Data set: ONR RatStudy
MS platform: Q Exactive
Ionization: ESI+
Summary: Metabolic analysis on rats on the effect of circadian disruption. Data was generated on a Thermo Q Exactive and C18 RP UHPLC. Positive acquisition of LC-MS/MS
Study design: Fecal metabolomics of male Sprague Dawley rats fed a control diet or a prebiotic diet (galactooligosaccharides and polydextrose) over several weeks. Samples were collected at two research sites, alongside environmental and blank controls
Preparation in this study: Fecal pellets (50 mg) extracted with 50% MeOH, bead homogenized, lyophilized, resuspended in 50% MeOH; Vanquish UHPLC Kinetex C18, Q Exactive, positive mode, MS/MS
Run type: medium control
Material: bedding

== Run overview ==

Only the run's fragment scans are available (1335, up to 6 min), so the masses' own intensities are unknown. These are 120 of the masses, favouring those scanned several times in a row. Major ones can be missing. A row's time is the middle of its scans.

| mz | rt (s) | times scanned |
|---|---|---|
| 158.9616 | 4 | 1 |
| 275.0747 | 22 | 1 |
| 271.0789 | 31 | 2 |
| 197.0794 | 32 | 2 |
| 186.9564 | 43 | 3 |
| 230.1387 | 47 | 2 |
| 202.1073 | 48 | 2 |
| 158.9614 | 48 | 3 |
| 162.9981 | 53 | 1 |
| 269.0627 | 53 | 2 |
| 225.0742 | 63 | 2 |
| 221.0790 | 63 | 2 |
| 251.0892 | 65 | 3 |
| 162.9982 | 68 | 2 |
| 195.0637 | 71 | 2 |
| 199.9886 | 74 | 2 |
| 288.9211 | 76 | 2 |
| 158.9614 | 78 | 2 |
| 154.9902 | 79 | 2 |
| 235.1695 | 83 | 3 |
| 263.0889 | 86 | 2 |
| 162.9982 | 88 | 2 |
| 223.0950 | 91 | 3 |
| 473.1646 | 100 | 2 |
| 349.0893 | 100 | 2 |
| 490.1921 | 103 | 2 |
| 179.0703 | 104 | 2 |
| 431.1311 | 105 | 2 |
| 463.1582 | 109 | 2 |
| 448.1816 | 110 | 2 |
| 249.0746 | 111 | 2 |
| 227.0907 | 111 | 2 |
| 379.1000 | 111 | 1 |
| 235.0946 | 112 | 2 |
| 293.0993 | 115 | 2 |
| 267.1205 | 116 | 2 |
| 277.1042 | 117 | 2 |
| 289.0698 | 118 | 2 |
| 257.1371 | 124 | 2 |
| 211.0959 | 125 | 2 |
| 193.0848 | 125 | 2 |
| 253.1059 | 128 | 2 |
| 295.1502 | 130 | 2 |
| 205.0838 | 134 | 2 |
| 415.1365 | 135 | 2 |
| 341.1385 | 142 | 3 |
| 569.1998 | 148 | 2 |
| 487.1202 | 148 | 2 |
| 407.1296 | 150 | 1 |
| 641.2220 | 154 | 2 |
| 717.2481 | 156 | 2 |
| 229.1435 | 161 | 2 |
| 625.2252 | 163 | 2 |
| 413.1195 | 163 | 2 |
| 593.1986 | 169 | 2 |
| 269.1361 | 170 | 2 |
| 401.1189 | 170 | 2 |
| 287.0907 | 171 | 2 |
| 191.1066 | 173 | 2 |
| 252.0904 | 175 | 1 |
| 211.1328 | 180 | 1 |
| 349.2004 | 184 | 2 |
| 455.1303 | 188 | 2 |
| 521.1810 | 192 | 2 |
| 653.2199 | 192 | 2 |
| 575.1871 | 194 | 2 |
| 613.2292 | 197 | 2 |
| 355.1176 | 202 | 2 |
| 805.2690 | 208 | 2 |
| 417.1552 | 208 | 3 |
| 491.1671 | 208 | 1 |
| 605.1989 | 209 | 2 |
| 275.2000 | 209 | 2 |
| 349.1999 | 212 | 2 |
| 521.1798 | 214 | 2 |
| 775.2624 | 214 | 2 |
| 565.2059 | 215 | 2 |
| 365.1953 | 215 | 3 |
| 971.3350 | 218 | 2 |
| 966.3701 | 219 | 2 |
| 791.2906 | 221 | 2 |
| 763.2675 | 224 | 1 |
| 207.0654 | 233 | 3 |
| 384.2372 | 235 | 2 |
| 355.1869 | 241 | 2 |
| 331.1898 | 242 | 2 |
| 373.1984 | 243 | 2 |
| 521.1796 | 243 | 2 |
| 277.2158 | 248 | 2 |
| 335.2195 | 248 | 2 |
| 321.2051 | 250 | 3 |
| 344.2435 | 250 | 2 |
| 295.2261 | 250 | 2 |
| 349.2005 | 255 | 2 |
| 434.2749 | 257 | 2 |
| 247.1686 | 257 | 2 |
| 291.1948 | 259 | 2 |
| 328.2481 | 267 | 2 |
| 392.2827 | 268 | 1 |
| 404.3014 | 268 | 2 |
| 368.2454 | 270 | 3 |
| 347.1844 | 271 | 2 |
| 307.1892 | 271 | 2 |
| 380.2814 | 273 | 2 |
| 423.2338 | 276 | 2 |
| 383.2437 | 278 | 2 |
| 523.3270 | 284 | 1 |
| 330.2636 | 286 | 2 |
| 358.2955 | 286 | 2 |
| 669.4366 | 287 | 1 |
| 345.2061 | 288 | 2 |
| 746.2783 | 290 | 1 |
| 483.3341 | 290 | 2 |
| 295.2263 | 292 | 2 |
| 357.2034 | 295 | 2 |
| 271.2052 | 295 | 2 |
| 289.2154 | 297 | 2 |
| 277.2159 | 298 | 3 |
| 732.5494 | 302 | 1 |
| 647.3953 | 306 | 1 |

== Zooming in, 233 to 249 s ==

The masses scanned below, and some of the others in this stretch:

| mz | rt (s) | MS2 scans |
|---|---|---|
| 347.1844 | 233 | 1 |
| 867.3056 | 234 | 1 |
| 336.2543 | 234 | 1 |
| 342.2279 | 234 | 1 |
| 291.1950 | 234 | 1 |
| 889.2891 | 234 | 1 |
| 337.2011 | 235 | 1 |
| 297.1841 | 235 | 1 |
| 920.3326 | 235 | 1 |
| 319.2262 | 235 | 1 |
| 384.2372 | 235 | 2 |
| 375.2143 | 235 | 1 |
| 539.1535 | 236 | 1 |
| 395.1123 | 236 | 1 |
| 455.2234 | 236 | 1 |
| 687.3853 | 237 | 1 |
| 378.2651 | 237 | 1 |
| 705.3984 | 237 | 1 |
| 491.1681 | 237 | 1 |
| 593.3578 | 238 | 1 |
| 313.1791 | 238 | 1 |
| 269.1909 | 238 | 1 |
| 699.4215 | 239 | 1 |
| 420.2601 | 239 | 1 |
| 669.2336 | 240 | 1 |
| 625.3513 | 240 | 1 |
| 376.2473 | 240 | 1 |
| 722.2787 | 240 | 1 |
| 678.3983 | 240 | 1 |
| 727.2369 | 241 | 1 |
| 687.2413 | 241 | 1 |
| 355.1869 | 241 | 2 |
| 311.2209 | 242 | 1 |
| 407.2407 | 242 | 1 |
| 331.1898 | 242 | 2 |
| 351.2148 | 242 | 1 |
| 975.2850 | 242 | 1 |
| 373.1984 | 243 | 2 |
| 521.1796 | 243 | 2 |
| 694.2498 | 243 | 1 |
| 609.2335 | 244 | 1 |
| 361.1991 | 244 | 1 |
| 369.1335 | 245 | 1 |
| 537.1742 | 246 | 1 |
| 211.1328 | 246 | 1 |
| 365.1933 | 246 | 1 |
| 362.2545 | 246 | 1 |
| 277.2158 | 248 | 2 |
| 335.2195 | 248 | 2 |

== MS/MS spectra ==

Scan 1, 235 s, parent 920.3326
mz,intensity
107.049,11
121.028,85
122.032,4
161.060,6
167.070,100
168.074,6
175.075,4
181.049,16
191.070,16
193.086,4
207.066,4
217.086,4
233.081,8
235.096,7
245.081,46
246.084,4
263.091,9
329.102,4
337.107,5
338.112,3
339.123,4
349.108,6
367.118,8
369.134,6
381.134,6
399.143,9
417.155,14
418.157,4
Assigned product ions: 245.081 C14H13O4+, 191.070 C11H11O3+, 167.070 C9H11O3+, 121.028 C7H5O2+. C47H54NO18+; most likely C47H50O18 as [M+NH4]+. No structure assigned.

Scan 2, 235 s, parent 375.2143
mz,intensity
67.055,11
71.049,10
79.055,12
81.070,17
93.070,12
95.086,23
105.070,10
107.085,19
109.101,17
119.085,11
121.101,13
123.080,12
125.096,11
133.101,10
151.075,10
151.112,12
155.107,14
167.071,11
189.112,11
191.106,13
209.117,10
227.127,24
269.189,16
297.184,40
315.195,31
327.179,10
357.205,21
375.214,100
Neutral losses: H2O to 357.205, C2H4O2 to 315.195. C20H32NaO5+; most likely C20H32O5 as [M+Na]+. No structure assigned. Another ion of the same compound would help confirm this.

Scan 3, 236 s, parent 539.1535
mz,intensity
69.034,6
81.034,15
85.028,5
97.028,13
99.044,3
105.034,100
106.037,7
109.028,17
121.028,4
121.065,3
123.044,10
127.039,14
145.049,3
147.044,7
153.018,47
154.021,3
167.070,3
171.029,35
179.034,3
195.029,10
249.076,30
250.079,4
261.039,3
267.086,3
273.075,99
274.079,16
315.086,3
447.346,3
Assigned ions: 273.075 C15H13O5+, 249.076 C13H13O5+, 171.029 C7H7O5+, 153.018 C7H5O4+, 109.028 C6H5O2+, 105.034 C7H5O+. Likely O=C(OCC1OC(Oc2cc(O)c3c(c2)OC(c2ccc(O)cc2)CC3=O)C(O)C(O)C1O)c1ccccc1 or a close isomer (C28H26O11, [M+H]+). Class: Flavonoids.

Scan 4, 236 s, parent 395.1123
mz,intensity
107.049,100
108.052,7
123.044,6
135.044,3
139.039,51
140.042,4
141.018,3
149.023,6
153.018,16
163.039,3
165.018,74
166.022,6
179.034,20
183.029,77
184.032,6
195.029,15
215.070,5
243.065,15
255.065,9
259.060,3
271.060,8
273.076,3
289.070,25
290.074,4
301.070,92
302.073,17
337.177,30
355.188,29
Fragments: 301.070 C16H13O6+, 183.029 C8H7O5+, 107.049 C7H7O+. C22H19O7+; most likely C22H18O7 as [M+H]+. No structure assigned. Class: Diarylheptanoids.
Chance of each structure for C22H18O7 [M+H]+:
- O=C1c2c(O)cc(O)c(Cc3ccccc3O)c2OC(c2ccc(O)cc2)C1O (in silico), p=0.11
- Gericudranin E, O=C1c2c(cc(O)c(Cc3ccc(O)cc3)c2O)OC(c2ccc(O)cc2)C1O, p=0.04
- O=C1c2c(cc(O)c(Cc3ccccc3O)c2O)OC(c2ccc(O)cc2)C1O (in silico), p=0.03
- not listed, p=0.82

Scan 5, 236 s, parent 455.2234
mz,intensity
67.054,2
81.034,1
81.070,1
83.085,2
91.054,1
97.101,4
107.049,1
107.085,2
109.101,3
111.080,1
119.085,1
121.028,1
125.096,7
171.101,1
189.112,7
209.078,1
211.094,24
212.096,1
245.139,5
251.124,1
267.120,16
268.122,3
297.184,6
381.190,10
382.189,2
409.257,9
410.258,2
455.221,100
By mass alone: 109.101 C8H13+, 107.085 C8H11+, 97.101 C7H13+, 83.085 C6H11+, 67.054 C5H7+.

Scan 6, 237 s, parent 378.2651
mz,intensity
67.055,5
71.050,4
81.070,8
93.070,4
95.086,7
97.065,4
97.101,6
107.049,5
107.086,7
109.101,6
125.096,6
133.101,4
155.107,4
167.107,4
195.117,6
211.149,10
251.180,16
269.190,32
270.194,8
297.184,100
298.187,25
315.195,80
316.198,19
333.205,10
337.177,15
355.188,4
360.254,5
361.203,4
Fragment formulas: 315.195 C20H27O3+, 297.184 C20H25O2+. Best ion formula, uncertain: C22H36NO4+.

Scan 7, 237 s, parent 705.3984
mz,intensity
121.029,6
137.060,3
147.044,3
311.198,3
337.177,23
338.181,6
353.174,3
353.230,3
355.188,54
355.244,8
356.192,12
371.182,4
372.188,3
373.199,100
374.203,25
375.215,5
Best ion formula, uncertain: C40H58NaO9+. Another ion of the same compound would help confirm this.

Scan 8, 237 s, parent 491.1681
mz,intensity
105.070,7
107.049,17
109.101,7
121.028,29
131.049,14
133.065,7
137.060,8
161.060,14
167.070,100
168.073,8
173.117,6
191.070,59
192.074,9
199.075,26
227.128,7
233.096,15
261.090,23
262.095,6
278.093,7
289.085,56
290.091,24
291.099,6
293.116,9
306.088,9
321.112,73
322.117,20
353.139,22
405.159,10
C28H27O8+; most likely C28H26O8 as [M+H]+. No structure assigned. Class: 2-arylbenzofuran flavonoids.

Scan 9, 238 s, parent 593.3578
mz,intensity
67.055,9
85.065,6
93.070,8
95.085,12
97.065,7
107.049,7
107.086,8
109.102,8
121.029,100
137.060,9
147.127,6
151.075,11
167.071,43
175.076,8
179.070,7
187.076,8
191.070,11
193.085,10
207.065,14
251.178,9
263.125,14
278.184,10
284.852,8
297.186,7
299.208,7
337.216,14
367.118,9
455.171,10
By mass alone: 109.102 C8H13+, 107.086 C8H11+, 95.085 C7H11+, 93.070 C7H9+, 67.055 C5H7+. Candidate ion formulas, none certain: C35H49N2O6+ 0.08.

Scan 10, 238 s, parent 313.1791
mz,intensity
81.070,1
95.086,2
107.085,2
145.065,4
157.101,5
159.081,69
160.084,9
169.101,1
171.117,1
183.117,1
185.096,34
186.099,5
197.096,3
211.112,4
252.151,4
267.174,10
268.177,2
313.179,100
Neutral losses: CH2O2 to 267.174. C20H25O3+; most likely C20H24O3 as [M+H]+. No structure assigned. Class: Prenol lipids.
Chance of each structure:
- C=C(C)c1ccc2c(c1)C(=O)CC1C(C)(C(=O)O)CCCC21C as [M+H]+ (in silico), p=0.09
- 15-Hydroxy-7-oxodehydroabietic acid, CC(C)(O)c1ccc2c(c1)C(=O)CC1C(C)(C(=O)O)CCCC21C as [M+H-H2O]+, p=0.08
- not listed, p=0.83

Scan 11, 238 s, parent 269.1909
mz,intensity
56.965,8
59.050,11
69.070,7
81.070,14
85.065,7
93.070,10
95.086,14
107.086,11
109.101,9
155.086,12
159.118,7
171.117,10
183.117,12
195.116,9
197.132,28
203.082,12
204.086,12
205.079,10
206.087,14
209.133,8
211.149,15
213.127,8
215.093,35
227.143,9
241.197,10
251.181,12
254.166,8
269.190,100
Neutral losses: H2O to 251.181, CO to 241.197. Best ion formula, uncertain: C19H25O+. Another ion of the same compound would help confirm this.

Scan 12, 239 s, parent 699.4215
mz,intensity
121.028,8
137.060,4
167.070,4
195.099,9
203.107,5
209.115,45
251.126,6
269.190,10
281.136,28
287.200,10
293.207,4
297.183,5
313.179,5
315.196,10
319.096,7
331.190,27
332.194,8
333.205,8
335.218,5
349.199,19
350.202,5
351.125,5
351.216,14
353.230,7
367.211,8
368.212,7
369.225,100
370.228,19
Candidate ion formulas, none certain: C42H60NaO7+ 0.11.

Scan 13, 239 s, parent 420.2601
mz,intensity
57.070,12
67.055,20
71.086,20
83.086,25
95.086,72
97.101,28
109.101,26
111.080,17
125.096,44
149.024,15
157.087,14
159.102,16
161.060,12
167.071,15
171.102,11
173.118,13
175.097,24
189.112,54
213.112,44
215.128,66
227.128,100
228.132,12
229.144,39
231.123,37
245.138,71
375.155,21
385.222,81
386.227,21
Neutral losses: H2O + NH3 to 385.222. Fragments: 385.222 C20H33O7+, 227.128 C12H19O4+. Best ion formula, uncertain: C20H38NO8+.

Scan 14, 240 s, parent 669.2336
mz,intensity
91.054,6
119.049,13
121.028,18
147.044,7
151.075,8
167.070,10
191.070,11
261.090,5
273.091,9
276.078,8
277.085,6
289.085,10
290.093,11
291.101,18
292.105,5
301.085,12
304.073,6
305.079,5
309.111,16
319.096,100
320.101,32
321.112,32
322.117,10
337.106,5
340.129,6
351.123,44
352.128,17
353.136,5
Assigned ions: 351.123 C21H19O5+, 319.096 C20H15O4+. Best ion formula, uncertain: C38H37O11+.

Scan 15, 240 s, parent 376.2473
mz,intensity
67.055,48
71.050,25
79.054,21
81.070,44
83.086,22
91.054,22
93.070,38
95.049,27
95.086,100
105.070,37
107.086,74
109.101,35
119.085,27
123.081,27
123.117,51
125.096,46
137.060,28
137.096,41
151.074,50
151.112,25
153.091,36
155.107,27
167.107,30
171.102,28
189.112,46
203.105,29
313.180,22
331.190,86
Neutral losses: C2H7N to 331.190. Best ion formula, uncertain: C22H34NO4+. Another ion of the same compound would help confirm this.

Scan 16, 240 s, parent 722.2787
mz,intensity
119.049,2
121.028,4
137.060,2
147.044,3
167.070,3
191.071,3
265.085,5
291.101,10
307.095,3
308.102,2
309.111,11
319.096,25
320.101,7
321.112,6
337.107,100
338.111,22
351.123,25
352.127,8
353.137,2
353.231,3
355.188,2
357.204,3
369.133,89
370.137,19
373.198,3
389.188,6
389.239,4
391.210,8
Fragments: 369.133 C21H21O6+, 337.107 C20H17O5+, 319.096 C20H15O4+. Best ion formula, uncertain: C38H44NO13+.

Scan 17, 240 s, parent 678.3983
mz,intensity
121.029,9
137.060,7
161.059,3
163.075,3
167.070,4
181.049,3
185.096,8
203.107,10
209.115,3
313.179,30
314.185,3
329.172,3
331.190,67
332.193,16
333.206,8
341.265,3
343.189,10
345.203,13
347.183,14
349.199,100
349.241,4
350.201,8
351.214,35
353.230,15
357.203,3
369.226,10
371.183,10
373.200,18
[2M+NH4]+ of C20H26O4; a weak lead is 15-Hydroxy-7-oxodehydroabietic acid, CC(C)(O)c1ccc2c(c1)C(=O)CC1C(C)(C(=O)O)CCCC21C or something close to it. Another ion of the same compound would help confirm this.

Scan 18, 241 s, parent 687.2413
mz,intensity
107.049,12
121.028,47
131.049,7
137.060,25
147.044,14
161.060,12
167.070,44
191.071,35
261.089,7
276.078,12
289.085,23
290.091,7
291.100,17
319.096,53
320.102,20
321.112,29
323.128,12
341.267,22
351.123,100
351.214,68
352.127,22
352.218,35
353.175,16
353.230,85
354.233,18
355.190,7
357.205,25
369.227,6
Candidate ion formulas, none certain: C36H40NaO12+ 0.14.

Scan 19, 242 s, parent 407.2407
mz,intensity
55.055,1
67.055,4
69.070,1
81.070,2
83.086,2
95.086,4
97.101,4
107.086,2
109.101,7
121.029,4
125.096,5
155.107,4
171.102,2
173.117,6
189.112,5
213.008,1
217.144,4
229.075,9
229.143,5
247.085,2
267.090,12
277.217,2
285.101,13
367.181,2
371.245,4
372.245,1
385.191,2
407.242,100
By mass alone: 155.107 C9H15O2+, 109.101 C8H13+, 97.101 C7H13+, 95.086 C7H11+, 67.055 C5H7+.

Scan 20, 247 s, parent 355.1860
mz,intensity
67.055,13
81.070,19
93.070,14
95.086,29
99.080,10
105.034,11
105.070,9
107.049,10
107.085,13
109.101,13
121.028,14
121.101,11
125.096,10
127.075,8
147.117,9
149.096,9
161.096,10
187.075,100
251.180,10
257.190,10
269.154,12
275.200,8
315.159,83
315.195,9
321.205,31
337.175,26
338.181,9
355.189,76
Probably not a sample metabolite as such: calcium adduct ion, CaC17H33NO2S+.

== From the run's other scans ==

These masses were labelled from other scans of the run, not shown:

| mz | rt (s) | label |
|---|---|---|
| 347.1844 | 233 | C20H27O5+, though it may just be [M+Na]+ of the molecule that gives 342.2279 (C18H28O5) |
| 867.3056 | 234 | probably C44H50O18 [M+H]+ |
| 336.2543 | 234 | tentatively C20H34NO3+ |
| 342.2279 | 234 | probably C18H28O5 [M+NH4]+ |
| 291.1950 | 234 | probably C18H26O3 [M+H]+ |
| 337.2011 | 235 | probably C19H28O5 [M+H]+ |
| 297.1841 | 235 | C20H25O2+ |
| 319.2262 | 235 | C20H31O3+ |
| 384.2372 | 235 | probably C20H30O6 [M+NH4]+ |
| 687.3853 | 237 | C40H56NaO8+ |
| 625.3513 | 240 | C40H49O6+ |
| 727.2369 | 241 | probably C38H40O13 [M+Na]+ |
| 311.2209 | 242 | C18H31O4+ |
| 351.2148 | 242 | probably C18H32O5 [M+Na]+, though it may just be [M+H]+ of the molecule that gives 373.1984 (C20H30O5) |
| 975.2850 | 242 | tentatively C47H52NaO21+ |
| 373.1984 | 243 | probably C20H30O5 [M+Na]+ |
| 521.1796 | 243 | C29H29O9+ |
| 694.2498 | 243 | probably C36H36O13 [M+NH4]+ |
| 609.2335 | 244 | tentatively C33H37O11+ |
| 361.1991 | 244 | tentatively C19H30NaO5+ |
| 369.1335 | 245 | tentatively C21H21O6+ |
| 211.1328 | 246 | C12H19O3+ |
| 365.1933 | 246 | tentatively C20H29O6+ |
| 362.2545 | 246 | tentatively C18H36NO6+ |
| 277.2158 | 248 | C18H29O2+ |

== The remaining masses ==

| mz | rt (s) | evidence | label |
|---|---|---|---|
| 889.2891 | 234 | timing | probably [M+Na]+ of the molecule that gives 867.3056 (C44H50O18) |
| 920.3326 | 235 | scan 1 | probably C47H50O18 [M+NH4]+ |
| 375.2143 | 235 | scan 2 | probably C20H32O5 [M+Na]+ |
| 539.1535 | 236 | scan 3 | likely O=C(OCC1OC(Oc2cc(O)c3c(c2)OC(c2ccc(O)cc2)CC3=O)C(O)C(O)C1O)c1ccccc1 or an isomer, C28H26O11 [M+H]+ |
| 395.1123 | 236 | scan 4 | probably C22H18O7 [M+H]+ |
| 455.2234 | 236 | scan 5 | no label |
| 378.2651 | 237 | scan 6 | tentatively C22H36NO4+ |
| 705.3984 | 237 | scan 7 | tentatively C40H58NaO9+ |
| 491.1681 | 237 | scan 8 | probably C28H26O8 [M+H]+ |
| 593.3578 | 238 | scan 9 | no label |
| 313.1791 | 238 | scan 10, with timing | probably [M+H-H2O]+ of the molecule that gives 678.3983 (tentatively 15-Hydroxy-7-oxodehydroabietic acid or an isomer) |
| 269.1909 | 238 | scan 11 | tentatively C19H25O+ |
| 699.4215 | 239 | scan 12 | no label |
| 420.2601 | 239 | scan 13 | tentatively C20H38NO8+ |
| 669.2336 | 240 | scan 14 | tentatively C38H37O11+ |
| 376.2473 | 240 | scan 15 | tentatively C22H34NO4+ |
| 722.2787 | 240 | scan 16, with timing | probably [M+NH4]+ of the molecule that gives 727.2369 (C38H40O13) |
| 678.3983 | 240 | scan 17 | tentatively 15-Hydroxy-7-oxodehydroabietic acid or an isomer, C20H26O4 [2M+NH4]+ |
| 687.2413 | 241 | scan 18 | no label |
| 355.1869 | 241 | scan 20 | probably a calcium adduct ion |
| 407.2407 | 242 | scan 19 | no label |
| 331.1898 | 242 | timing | probably [M+H]+ of the molecule that gives 678.3983 (tentatively 15-Hydroxy-7-oxodehydroabietic acid or an isomer) |
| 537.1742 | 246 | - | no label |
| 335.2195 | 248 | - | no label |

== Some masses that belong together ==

- At 234 s, 2 masses probably come from one molecule, C44H50O18: 867.3056 [M+H]+ and 889.2891 [M+Na]+.
- At 240 s, 3 masses probably come from one molecule, tentatively 15-Hydroxy-7-oxodehydroabietic acid or an isomer (C20H26O4): 678.3983 [2M+NH4]+, 331.1898 [M+H]+ and 313.1791 [M+H-H2O]+.
- At 241 s, 2 masses probably come from one molecule, C38H40O13: 727.2369 [M+Na]+ and 722.2787 [M+NH4]+.